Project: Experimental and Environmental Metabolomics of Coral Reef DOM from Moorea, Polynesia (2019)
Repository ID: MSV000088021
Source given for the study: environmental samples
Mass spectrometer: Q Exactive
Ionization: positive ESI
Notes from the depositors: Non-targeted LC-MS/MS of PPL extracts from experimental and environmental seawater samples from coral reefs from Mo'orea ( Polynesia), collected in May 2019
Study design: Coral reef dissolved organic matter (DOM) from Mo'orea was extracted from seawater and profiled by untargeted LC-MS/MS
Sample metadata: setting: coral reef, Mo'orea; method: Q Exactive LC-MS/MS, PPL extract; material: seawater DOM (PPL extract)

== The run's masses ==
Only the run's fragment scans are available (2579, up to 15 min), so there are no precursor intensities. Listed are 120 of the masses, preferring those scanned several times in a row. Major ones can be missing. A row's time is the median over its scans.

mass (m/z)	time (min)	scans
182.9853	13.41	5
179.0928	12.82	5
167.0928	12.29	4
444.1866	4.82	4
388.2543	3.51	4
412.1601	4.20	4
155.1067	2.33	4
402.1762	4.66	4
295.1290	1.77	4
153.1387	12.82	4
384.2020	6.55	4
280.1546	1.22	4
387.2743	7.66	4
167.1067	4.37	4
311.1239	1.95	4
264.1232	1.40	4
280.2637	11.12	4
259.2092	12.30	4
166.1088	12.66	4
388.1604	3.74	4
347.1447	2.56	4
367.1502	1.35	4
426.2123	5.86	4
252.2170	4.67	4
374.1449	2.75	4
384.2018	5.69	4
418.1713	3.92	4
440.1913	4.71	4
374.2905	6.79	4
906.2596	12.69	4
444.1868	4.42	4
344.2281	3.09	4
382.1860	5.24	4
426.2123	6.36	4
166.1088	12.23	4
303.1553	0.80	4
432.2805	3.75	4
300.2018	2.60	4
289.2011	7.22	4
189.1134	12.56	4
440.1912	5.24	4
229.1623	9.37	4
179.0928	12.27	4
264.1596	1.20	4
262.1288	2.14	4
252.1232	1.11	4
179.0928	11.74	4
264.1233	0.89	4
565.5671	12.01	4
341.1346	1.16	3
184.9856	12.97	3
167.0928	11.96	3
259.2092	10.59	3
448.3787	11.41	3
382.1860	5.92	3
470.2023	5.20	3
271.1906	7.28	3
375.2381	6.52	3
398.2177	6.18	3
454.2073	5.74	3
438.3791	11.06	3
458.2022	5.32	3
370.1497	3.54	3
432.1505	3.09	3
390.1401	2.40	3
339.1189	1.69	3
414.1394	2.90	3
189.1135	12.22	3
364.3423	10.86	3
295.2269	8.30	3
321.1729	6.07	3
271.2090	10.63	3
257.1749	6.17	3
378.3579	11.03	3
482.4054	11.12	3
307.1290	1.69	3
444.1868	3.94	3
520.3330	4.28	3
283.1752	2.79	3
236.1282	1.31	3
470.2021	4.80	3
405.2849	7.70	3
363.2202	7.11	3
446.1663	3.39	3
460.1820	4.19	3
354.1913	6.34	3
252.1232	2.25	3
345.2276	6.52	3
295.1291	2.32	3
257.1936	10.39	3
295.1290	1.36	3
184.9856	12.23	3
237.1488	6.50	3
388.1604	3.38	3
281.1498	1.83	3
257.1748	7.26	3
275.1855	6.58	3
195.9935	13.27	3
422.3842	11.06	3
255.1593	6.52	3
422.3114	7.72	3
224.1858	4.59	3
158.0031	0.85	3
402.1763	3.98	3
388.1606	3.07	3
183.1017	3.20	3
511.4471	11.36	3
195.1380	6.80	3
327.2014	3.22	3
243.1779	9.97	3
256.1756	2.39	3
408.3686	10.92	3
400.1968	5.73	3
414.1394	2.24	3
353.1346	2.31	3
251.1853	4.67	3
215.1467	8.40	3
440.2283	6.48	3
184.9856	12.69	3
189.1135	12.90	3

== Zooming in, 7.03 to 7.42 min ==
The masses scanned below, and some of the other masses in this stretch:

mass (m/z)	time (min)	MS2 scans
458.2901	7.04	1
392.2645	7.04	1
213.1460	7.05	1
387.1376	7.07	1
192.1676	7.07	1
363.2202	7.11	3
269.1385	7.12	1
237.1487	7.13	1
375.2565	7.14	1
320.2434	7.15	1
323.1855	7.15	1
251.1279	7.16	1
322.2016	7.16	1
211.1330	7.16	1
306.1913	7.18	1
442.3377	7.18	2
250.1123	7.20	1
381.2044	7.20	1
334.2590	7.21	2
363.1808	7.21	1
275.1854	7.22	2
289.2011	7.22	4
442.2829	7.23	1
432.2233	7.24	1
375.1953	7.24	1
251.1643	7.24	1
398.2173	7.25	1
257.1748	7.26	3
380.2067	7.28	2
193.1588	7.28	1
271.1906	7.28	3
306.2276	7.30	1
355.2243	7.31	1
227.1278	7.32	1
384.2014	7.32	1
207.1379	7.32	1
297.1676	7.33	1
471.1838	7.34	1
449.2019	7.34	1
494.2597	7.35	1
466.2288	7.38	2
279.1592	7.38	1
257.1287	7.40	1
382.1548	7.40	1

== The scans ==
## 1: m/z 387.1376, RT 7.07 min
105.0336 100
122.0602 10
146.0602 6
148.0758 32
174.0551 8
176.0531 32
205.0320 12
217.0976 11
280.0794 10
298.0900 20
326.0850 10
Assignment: Ion C20H23N2O4S+, likely [M+H]+ of C20H22N2O4S; structure open. Estimated probability 0.90.
Peak formulas, by exact mass:
326.0850 C18H16NO3S+
298.0900 C17H16NO2S+
280.0794 C17H14NOS+
217.0976 C12H13N2O2+
205.0320 C11H9O2S+
176.0531 C10H10NS+
174.0551 C10H8NO2+
148.0758 C9H10NO+
146.0602 C9H8NO+
122.0602 C7H8NO+
105.0336 C7H5O+

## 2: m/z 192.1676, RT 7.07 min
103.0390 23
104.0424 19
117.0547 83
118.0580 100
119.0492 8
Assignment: Formula: undetermined. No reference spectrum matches.

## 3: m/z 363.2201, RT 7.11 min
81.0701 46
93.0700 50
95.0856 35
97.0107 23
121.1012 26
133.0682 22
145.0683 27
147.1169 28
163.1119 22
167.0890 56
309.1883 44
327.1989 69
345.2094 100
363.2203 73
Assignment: Tentative composition C18H35O5S+. Estimated probability 0.59.
Peak formulas, by exact mass:
363.2203 precursor
345.2094 C18H33O4S+
327.1989 C18H31O3S+
309.1883 C18H29O2S+
167.0890 C10H15S+
163.1119 C11H15O+
147.1169 C11H15+
145.0683 C7H13OS+
133.0682 C6H13OS+
121.1012 C9H13+
97.0107 C5H5S+
95.0856 C7H11+
93.0700 C7H9+
81.0701 C6H9+

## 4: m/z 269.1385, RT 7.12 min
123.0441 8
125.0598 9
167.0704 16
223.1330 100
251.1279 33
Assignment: The ion is C14H21O5+. Estimated probability 1.00.
Peak formulas, by exact mass:
251.1279 C14H19O4+
223.1330 C13H19O3+
167.0704 C9H11O3+
125.0598 C7H9O2+
123.0441 C7H7O2+

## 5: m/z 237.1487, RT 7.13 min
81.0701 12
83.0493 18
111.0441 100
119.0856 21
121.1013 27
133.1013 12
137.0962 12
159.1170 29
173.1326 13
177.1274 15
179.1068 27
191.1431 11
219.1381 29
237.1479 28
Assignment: Ion C14H21O3+, likely [M+H]+ of C14H20O3; structure open. Estimated probability 0.89.
Peak formulas, by exact mass:
237.1479 precursor
219.1381 C14H19O2+
191.1431 C13H19O+
179.1068 C11H15O2+
177.1274 C12H17O+
173.1326 C13H17+
159.1170 C12H15+
137.0962 C9H13O+
133.1013 C10H13+
121.1013 C9H13+
119.0856 C9H11+
111.0441 C6H7O2+
83.0493 C5H7O+
81.0701 C6H9+

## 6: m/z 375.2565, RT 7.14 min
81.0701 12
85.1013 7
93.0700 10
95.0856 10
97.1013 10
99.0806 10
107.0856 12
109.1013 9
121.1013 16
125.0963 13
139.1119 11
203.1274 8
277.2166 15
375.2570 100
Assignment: By mass alone: 139.1119 C9H15O+, 125.0963 C8H13O+, 121.1013 C9H13+, 109.1013 C8H13+, 107.0856 C8H11+, 99.0806 C6H11O+, 97.1013 C7H13+, 95.0856 C7H11+, 93.0700 C7H9+, 85.1013 C6H13+, 81.0701 C6H9+. Candidate ion formulas, none certain: C20H39O4S+, score 0.48. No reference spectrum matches.

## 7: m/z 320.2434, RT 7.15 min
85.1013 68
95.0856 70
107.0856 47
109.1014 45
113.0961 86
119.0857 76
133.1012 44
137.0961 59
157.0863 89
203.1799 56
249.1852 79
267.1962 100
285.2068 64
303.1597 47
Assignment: Ion C16H34NO5+, likely [M+NH4]+ of C16H30O5; structure open. Estimated probability 0.98.
Peak formulas, by exact mass:
285.2068 C16H29O4+
267.1962 C16H27O3+
249.1852 C16H25O2+
203.1799 C15H23+
157.0863 C8H13O3+
137.0961 C9H13O+
133.1012 C10H13+
119.0857 C9H11+
113.0961 C7H13O+
109.1014 C8H13+
107.0856 C8H11+
95.0856 C7H11+
85.1013 C6H13+

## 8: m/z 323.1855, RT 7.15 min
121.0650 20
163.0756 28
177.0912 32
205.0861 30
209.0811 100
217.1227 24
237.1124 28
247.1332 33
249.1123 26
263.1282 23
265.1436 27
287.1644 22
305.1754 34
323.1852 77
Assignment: Ion C18H27O5+, likely [M+H]+ of C18H26O5; structure open. Estimated probability 0.85.
Peak formulas, by exact mass:
323.1852 precursor
305.1754 C18H25O4+
287.1644 C18H23O3+
265.1436 C15H21O4+
263.1282 C15H19O4+
249.1123 C14H17O4+
247.1332 C15H19O3+
237.1124 C13H17O4+
217.1227 C14H17O2+
209.0811 C11H13O4+
205.0861 C12H13O3+
177.0912 C11H13O2+
163.0756 C10H11O2+
121.0650 C8H9O+

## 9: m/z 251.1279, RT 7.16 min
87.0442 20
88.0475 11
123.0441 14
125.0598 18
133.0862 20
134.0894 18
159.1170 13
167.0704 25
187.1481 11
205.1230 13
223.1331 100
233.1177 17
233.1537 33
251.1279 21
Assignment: The ion is C14H19O4+. May be an in-source fragment. Estimated probability 1.00.
Peak formulas, by exact mass:
251.1279 precursor
233.1177 C14H17O3+
223.1331 C13H19O3+
205.1230 C13H17O2+
167.0704 C9H11O3+
159.1170 C12H15+
125.0598 C7H9O2+
123.0441 C7H7O2+
87.0442 C4H7O2+

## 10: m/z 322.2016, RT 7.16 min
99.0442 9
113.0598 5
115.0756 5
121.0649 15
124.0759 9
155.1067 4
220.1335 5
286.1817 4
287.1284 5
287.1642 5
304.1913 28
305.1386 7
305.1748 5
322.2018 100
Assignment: The ion is C18H28NO4+. Estimated probability 1.00.
Peak formulas, by exact mass:
322.2018 precursor
305.1748 C18H25O4+
304.1913 C18H26NO3+
287.1642 C18H23O3+
220.1335 C13H18NO2+
155.1067 C9H15O2+
124.0759 C7H10NO+
121.0649 C8H9O+
115.0756 C6H11O2+
113.0598 C6H9O2+
99.0442 C5H7O2+

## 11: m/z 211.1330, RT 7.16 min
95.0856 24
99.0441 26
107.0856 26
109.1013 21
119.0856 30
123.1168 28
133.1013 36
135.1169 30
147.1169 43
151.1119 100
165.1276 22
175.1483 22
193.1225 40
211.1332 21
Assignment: Ion C12H19O3+, likely [M+H]+ of C12H18O3; structure open. Estimated probability 0.84.
Peak formulas, by exact mass:
211.1332 precursor
193.1225 C12H17O2+
165.1276 C11H17O+
151.1119 C10H15O+
147.1169 C11H15+
135.1169 C10H15+
133.1013 C10H13+
123.1168 C9H15+
119.0856 C9H11+
109.1013 C8H13+
107.0856 C8H11+
99.0441 C5H7O2+
95.0856 C7H11+

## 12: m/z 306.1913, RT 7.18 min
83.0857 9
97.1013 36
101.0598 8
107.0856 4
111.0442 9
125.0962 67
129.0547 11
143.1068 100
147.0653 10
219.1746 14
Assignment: The ion is C14H28NO6+. Estimated probability 1.00.
Peak formulas, by exact mass:
147.0653 C6H11O4+
143.1068 C8H15O2+
129.0547 C6H9O3+
125.0962 C8H13O+
111.0442 C6H7O2+
107.0856 C8H11+
101.0598 C5H9O2+
97.1013 C7H13+
83.0857 C6H11+

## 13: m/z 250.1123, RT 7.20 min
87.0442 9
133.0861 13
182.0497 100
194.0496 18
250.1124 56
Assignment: [M+H]+ of C11H15N5S; best candidate, uncertain: N-(3-methylbut-2-enyl)-2-methylsulfanyl-7H-purin-6-amine, CSc1nc(NCC=C(C)C)c2[nH]cnc2n1. Estimated probability 0.58.
Peak formulas, by exact mass:
250.1124 precursor
194.0496 C7H8N5S+
182.0497 C6H8N5S+
Possible structures for C11H15N5S [M+H]+ (probability):
N-(3-methylbut-2-enyl)-2-methylsulfanyl-7H-purin-6-amine, CSc1nc(NCC=C(C)C)c2[nH]cnc2n1 (0.58)
not listed (0.42)

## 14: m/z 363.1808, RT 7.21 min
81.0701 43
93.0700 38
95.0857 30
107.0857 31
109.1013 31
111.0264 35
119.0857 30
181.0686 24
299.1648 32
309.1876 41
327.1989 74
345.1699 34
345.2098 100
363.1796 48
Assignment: Tentative composition C20H27O6+. Estimated probability 0.75.
Peak formulas, by exact mass:
363.1796 precursor
345.1699 C20H25O5+
299.1648 C19H23O3+
119.0857 C9H11+
109.1013 C8H13+
107.0857 C8H11+
95.0857 C7H11+
93.0700 C7H9+
81.0701 C6H9+

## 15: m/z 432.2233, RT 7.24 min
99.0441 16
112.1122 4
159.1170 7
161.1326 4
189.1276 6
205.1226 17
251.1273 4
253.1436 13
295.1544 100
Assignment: Tentative composition C20H34NO9+. Estimated probability 0.60.
Peak formulas, by exact mass:
295.1544 C16H23O5+
253.1436 C14H21O4+
251.1273 C14H19O4+
205.1226 C13H17O2+
189.1276 C13H17O+
161.1326 C12H17+
159.1170 C12H15+
112.1122 C7H14N+
99.0441 C5H7O2+

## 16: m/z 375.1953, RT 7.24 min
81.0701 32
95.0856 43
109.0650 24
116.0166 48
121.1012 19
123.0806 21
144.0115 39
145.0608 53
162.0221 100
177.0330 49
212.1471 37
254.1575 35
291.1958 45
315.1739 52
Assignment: Precursor loses C2H4O2 to 315.1739. By mass alone: 145.0608 C5H9N2O3+, 123.0806 C8H11O+, 121.1012 C9H13+, 109.0650 C7H9O+, 95.0856 C7H11+, 81.0701 C6H9+. Candidate ion formulas, none certain: C17H31N2O5S+, score 0.48. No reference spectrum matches.

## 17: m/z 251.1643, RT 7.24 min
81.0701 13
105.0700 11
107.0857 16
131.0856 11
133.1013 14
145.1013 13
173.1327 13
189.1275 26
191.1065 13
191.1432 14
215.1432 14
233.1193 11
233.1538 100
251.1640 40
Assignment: Ion C15H23O3+, likely [M+H]+ of C15H22O3; structure open. Estimated probability 0.95.
Peak formulas, by exact mass:
251.1640 precursor
233.1538 C15H21O2+
215.1432 C15H19O+
191.1432 C13H19O+
191.1065 C12H15O2+
189.1275 C13H17O+
173.1327 C13H17+
145.1013 C11H13+
133.1013 C10H13+
131.0856 C10H11+
107.0857 C8H11+
105.0700 C8H9+
81.0701 C6H9+

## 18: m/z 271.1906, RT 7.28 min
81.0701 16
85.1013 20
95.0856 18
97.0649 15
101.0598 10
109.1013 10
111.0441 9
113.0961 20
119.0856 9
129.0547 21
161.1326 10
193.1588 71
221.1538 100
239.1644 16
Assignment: Ion C15H27O4+, likely [M+H]+ of C15H26O4; structure open. Estimated probability 0.86.
Peak formulas, by exact mass:
239.1644 C14H23O3+
221.1538 C14H21O2+
193.1588 C13H21O+
161.1326 C12H17+
129.0547 C6H9O3+
119.0856 C9H11+
113.0961 C7H13O+
111.0441 C6H7O2+
109.1013 C8H13+
101.0598 C5H9O2+
97.0649 C6H9O+
95.0856 C7H11+
85.1013 C6H13+
81.0701 C6H9+

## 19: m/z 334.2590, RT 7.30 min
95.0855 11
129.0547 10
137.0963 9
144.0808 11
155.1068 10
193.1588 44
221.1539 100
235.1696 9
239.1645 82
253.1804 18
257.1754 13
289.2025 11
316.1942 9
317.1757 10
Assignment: Ion C17H36NO5+, likely [M+NH4]+ of C17H32O5; structure open. Estimated probability 0.86.
Peak formulas, by exact mass:
257.1754 C14H25O4+
253.1804 C15H25O3+
239.1645 C14H23O3+
235.1696 C15H23O2+
221.1539 C14H21O2+
155.1068 C9H15O2+
137.0963 C9H13O+
129.0547 C6H9O3+
95.0855 C7H11+

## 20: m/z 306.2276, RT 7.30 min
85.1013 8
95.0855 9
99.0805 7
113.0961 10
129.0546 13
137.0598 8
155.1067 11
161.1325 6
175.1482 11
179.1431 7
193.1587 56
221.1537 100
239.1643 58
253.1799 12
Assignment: Ion C15H32NO5+, likely [M+NH4]+ of C15H28O5; structure open. Estimated probability 0.96.
Peak formulas, by exact mass:
253.1799 C15H25O3+
239.1643 C14H23O3+
221.1537 C14H21O2+
193.1587 C13H21O+
179.1431 C12H19O+
175.1482 C13H19+
161.1325 C12H17+
155.1067 C9H15O2+
137.0598 C8H9O2+
129.0546 C6H9O3+
113.0961 C7H13O+
99.0805 C6H11O+
95.0855 C7H11+
85.1013 C6H13+

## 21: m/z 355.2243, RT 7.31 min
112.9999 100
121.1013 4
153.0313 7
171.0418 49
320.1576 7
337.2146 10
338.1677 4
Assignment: Tentative composition C16H36O6P+. The call may need more than this one scan. Estimated probability 0.71.
Peak formulas, by exact mass:
337.2146 C16H34O5P+
171.0418 C4H12O5P+
153.0313 C4H10O4P+
121.1013 C9H13+
112.9999 CH6O4P+
Possible structures for C16H35O6P [M+H]+ (probability):
CCCCOCCOP(=O)(OCCCC)OCCOCCCC (in silico) (0.10)
not listed (0.90)

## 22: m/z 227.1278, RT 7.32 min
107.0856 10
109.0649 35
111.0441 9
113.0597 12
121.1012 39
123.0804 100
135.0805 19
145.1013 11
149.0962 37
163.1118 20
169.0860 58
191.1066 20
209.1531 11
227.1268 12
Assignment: Ion C12H19O4+, likely [M+H]+ of C12H18O4; structure open. Estimated probability 0.86.
Peak formulas, by exact mass:
227.1268 precursor
191.1066 C12H15O2+
169.0860 C9H13O3+
163.1118 C11H15O+
149.0962 C10H13O+
145.1013 C11H13+
135.0805 C9H11O+
123.0804 C8H11O+
121.1012 C9H13+
113.0597 C6H9O2+
111.0441 C6H7O2+
109.0649 C7H9O+
107.0856 C8H11+

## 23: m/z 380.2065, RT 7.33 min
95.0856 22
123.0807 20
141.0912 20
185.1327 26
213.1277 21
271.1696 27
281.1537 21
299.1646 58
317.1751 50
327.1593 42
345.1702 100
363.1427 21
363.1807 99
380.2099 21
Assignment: Ion C20H30NO6+, likely [M+NH4]+ of C20H26O6; structure open. Estimated probability 0.96.
Peak formulas, by exact mass:
380.2099 precursor
363.1807 C20H27O6+
345.1702 C20H25O5+
327.1593 C20H23O4+
317.1751 C19H25O4+
299.1646 C19H23O3+
281.1537 C19H21O2+
271.1696 C18H23O2+
213.1277 C15H17O+
185.1327 C14H17+
141.0912 C8H13O2+
123.0807 C8H11O+
95.0856 C7H11+

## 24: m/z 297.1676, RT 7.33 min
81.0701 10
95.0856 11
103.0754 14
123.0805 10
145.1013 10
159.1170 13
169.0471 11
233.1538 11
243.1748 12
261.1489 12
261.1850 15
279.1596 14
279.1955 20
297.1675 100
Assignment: Ion C14H26NaO5+, likely [M+Na]+ of C14H26O5; structure open. A better scan would help confirm this. Estimated probability 0.73.
Peak formulas, by exact mass:
297.1675 precursor
169.0471 C6H10NaO4+
159.1170 C12H15+
145.1013 C11H13+
123.0805 C8H11O+
103.0754 C5H11O2+
95.0856 C7H11+
81.0701 C6H9+

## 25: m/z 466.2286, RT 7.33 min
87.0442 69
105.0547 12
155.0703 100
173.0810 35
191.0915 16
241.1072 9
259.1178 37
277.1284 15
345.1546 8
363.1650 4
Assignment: Likely CC(O)CC(=O)OC(C)CC(=O)OC(C)CC(=O)OC(C)CC(=O)OC(C)CC(=O)O (C20H32O11, [M+NH4]+). Estimated probability 0.74.
Peak formulas, by exact mass:
363.1650 C16H27O9+
345.1546 C16H25O8+
277.1284 C12H21O7+
259.1178 C12H19O6+
241.1072 C12H17O5+
191.0915 C8H15O5+
173.0810 C8H13O4+
155.0703 C8H11O3+
105.0547 C4H9O3+
87.0442 C4H7O2+
Possible structures for C20H32O11 [M+NH4]+ (probability):
CC(O)CC(=O)OC(C)CC(=O)OC(C)CC(=O)OC(C)CC(=O)OC(C)CC(=O)O (0.74)
not listed (0.26)

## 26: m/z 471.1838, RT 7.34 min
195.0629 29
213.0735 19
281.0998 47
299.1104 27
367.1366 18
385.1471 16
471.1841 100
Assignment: Appears at about the same time as scan 25, and the two masses fit one molecule, C20H32O11, as [M+NH4]+ there and [M+Na]+ here. Likely CC(O)CC(=O)OC(C)CC(=O)OC(C)CC(=O)OC(C)CC(=O)OC(C)CC(=O)O (C20H32O11, [M+Na]+). Estimated probability 0.78.
Peak formulas, by exact mass:
471.1841 precursor
385.1471 C16H26NaO9+
367.1366 C16H24NaO8+
299.1104 C12H20NaO7+
281.0998 C12H18NaO6+
213.0735 C8H14NaO5+
195.0629 C8H12NaO4+
Possible structures for C20H32O11 [M+Na]+ (probability):
CC(O)CC(=O)OC(C)CC(=O)OC(C)CC(=O)OC(C)CC(=O)OC(C)CC(=O)O (0.78)
not listed (0.22)

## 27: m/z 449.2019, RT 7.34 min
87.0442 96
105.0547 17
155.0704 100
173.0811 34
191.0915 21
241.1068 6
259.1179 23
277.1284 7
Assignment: Elutes with scan 25, and together they fit one molecule, C20H32O11, as [M+NH4]+ there and [M+H]+ here. So this ion is probably C20H33O11+.
Peak formulas, by exact mass:
277.1284 C12H21O7+
259.1179 C12H19O6+
241.1068 C12H17O5+
191.0915 C8H15O5+
173.0811 C8H13O4+
155.0704 C8H11O3+
105.0547 C4H9O3+
87.0442 C4H7O2+

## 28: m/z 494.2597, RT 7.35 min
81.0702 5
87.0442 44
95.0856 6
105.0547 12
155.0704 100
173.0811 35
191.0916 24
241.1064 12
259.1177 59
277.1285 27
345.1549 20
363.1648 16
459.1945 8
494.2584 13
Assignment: Ion C22H40NO11+, likely [M+NH4]+ of C22H36O11; structure open. Estimated probability 0.99.
Peak formulas, by exact mass:
494.2584 precursor
363.1648 C16H27O9+
345.1549 C16H25O8+
277.1285 C12H21O7+
259.1177 C12H19O6+
241.1064 C12H17O5+
191.0916 C8H15O5+
173.0811 C8H13O4+
155.0704 C8H11O3+
105.0547 C4H9O3+
95.0856 C7H11+
87.0442 C4H7O2+
81.0702 C6H9+
Possible structures for C22H36O11 [M+NH4]+ (probability):
CCOC(=O)CC(C)OC(=O)CC(C)OC(=O)CC(C)OC(=O)CC(C)OC(=O)CC(C)O (in silico) (0.13)
not listed (0.87)

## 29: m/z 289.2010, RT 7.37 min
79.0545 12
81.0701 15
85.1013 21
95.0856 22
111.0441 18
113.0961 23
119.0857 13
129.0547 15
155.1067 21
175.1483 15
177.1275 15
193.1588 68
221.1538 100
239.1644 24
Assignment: Elutes with scan 20, and the two masses fit one molecule, C15H28O5, as [M+NH4]+ there and [M+H]+ here. The ion is then C15H29O5+.
Peak formulas, by exact mass:
239.1644 C14H23O3+
221.1538 C14H21O2+
193.1588 C13H21O+
177.1275 C12H17O+
175.1483 C13H19+
155.1067 C9H15O2+
129.0547 C6H9O3+
119.0857 C9H11+
113.0961 C7H13O+
111.0441 C6H7O2+
95.0856 C7H11+
85.1013 C6H13+
81.0701 C6H9+
79.0545 C6H7+

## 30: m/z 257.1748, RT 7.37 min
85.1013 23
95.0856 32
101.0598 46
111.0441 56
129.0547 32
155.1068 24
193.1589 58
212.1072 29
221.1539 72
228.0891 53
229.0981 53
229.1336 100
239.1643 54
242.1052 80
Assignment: Ion C14H25O4+, likely [M+H]+ of C14H24O4; structure open. A better scan would help confirm this. Estimated probability 0.72.
Peak formulas, by exact mass:
239.1643 C14H23O3+
221.1539 C14H21O2+
193.1589 C13H21O+
155.1068 C9H15O2+
129.0547 C6H9O3+
111.0441 C6H7O2+
101.0598 C5H9O2+
95.0856 C7H11+
85.1013 C6H13+

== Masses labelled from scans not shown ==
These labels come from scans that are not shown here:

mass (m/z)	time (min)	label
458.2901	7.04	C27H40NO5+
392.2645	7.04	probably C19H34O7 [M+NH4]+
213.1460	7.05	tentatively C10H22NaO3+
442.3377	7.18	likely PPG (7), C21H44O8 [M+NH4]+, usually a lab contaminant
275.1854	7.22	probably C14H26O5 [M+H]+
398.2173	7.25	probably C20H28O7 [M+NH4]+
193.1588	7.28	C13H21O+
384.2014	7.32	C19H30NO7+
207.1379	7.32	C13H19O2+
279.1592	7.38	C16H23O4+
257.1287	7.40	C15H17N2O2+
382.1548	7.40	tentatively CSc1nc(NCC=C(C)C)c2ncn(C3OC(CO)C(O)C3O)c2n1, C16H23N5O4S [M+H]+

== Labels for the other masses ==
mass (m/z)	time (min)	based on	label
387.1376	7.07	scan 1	probably C20H22N2O4S [M+H]+
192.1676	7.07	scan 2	no label
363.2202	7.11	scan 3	tentatively C18H35O5S+
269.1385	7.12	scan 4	C14H21O5+
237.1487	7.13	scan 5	probably C14H20O3 [M+H]+
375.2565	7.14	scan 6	no label
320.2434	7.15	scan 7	probably C16H30O5 [M+NH4]+
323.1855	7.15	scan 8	probably C18H26O5 [M+H]+
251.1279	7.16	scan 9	C14H19O4+
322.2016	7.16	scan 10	C18H28NO4+
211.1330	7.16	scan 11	probably C12H18O3 [M+H]+
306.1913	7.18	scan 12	C14H28NO6+
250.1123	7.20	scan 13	tentatively N-(3-methylbut-2-enyl)-2-methylsulfanyl-7H-purin-6-amine, C11H15N5S [M+H]+
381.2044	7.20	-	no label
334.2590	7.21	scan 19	probably C17H32O5 [M+NH4]+
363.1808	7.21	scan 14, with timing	probably [M+H-H2O]+ of the molecule that gives 398.2173 (C20H28O7)
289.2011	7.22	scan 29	probably C15H28O5 [M+H]+
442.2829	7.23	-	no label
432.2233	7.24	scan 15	tentatively C20H34NO9+
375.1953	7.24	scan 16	no label
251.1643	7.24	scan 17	probably C15H22O3 [M+H]+
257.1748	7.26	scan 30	probably C14H24O4 [M+H]+
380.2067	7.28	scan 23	probably C20H26O6 [M+NH4]+
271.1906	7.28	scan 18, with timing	probably [M+H-H2O]+ of the molecule that gives 289.2011 (C15H28O5)
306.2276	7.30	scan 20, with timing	probably [M+NH4]+ of the molecule that gives 289.2011 (C15H28O5)
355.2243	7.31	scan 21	tentatively C16H36O6P+
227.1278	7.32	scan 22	probably C12H18O4 [M+H]+
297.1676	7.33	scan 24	probably C14H26O5 [M+Na]+
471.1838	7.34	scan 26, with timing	probably [M+Na]+ of the molecule that gives 466.2288 (C20H32O11)
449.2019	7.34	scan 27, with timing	probably [M+H]+ of the molecule that gives 466.2288 (C20H32O11)
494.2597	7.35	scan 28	probably C22H36O11 [M+NH4]+
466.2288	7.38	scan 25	likely CC(O)CC(=O)OC(C)CC(=O)OC(C)CC(=O)OC(C)CC(=O)OC(C)CC(=O)O, C20H32O11 [M+NH4]+

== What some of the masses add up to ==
- At 7.22 min, 3 masses probably come from one molecule, C15H28O5: 289.2011 [M+H]+, 306.2276 [M+NH4]+ and 271.1906 [M+H-H2O]+.
- At 7.25 min, 2 masses probably come from one molecule, C20H28O7: 398.2173 [M+NH4]+ and 363.1808 [M+H-H2O]+.
- At 7.38 min, 3 masses probably come from one molecule, likely CC(O)CC(=O)OC(C)CC(=O)OC(C)CC(=O)OC(C)CC(=O)OC(C)CC(=O)O (C20H32O11): 466.2288 [M+NH4]+, 449.2019 [M+H]+ and 471.1838 [M+Na]+.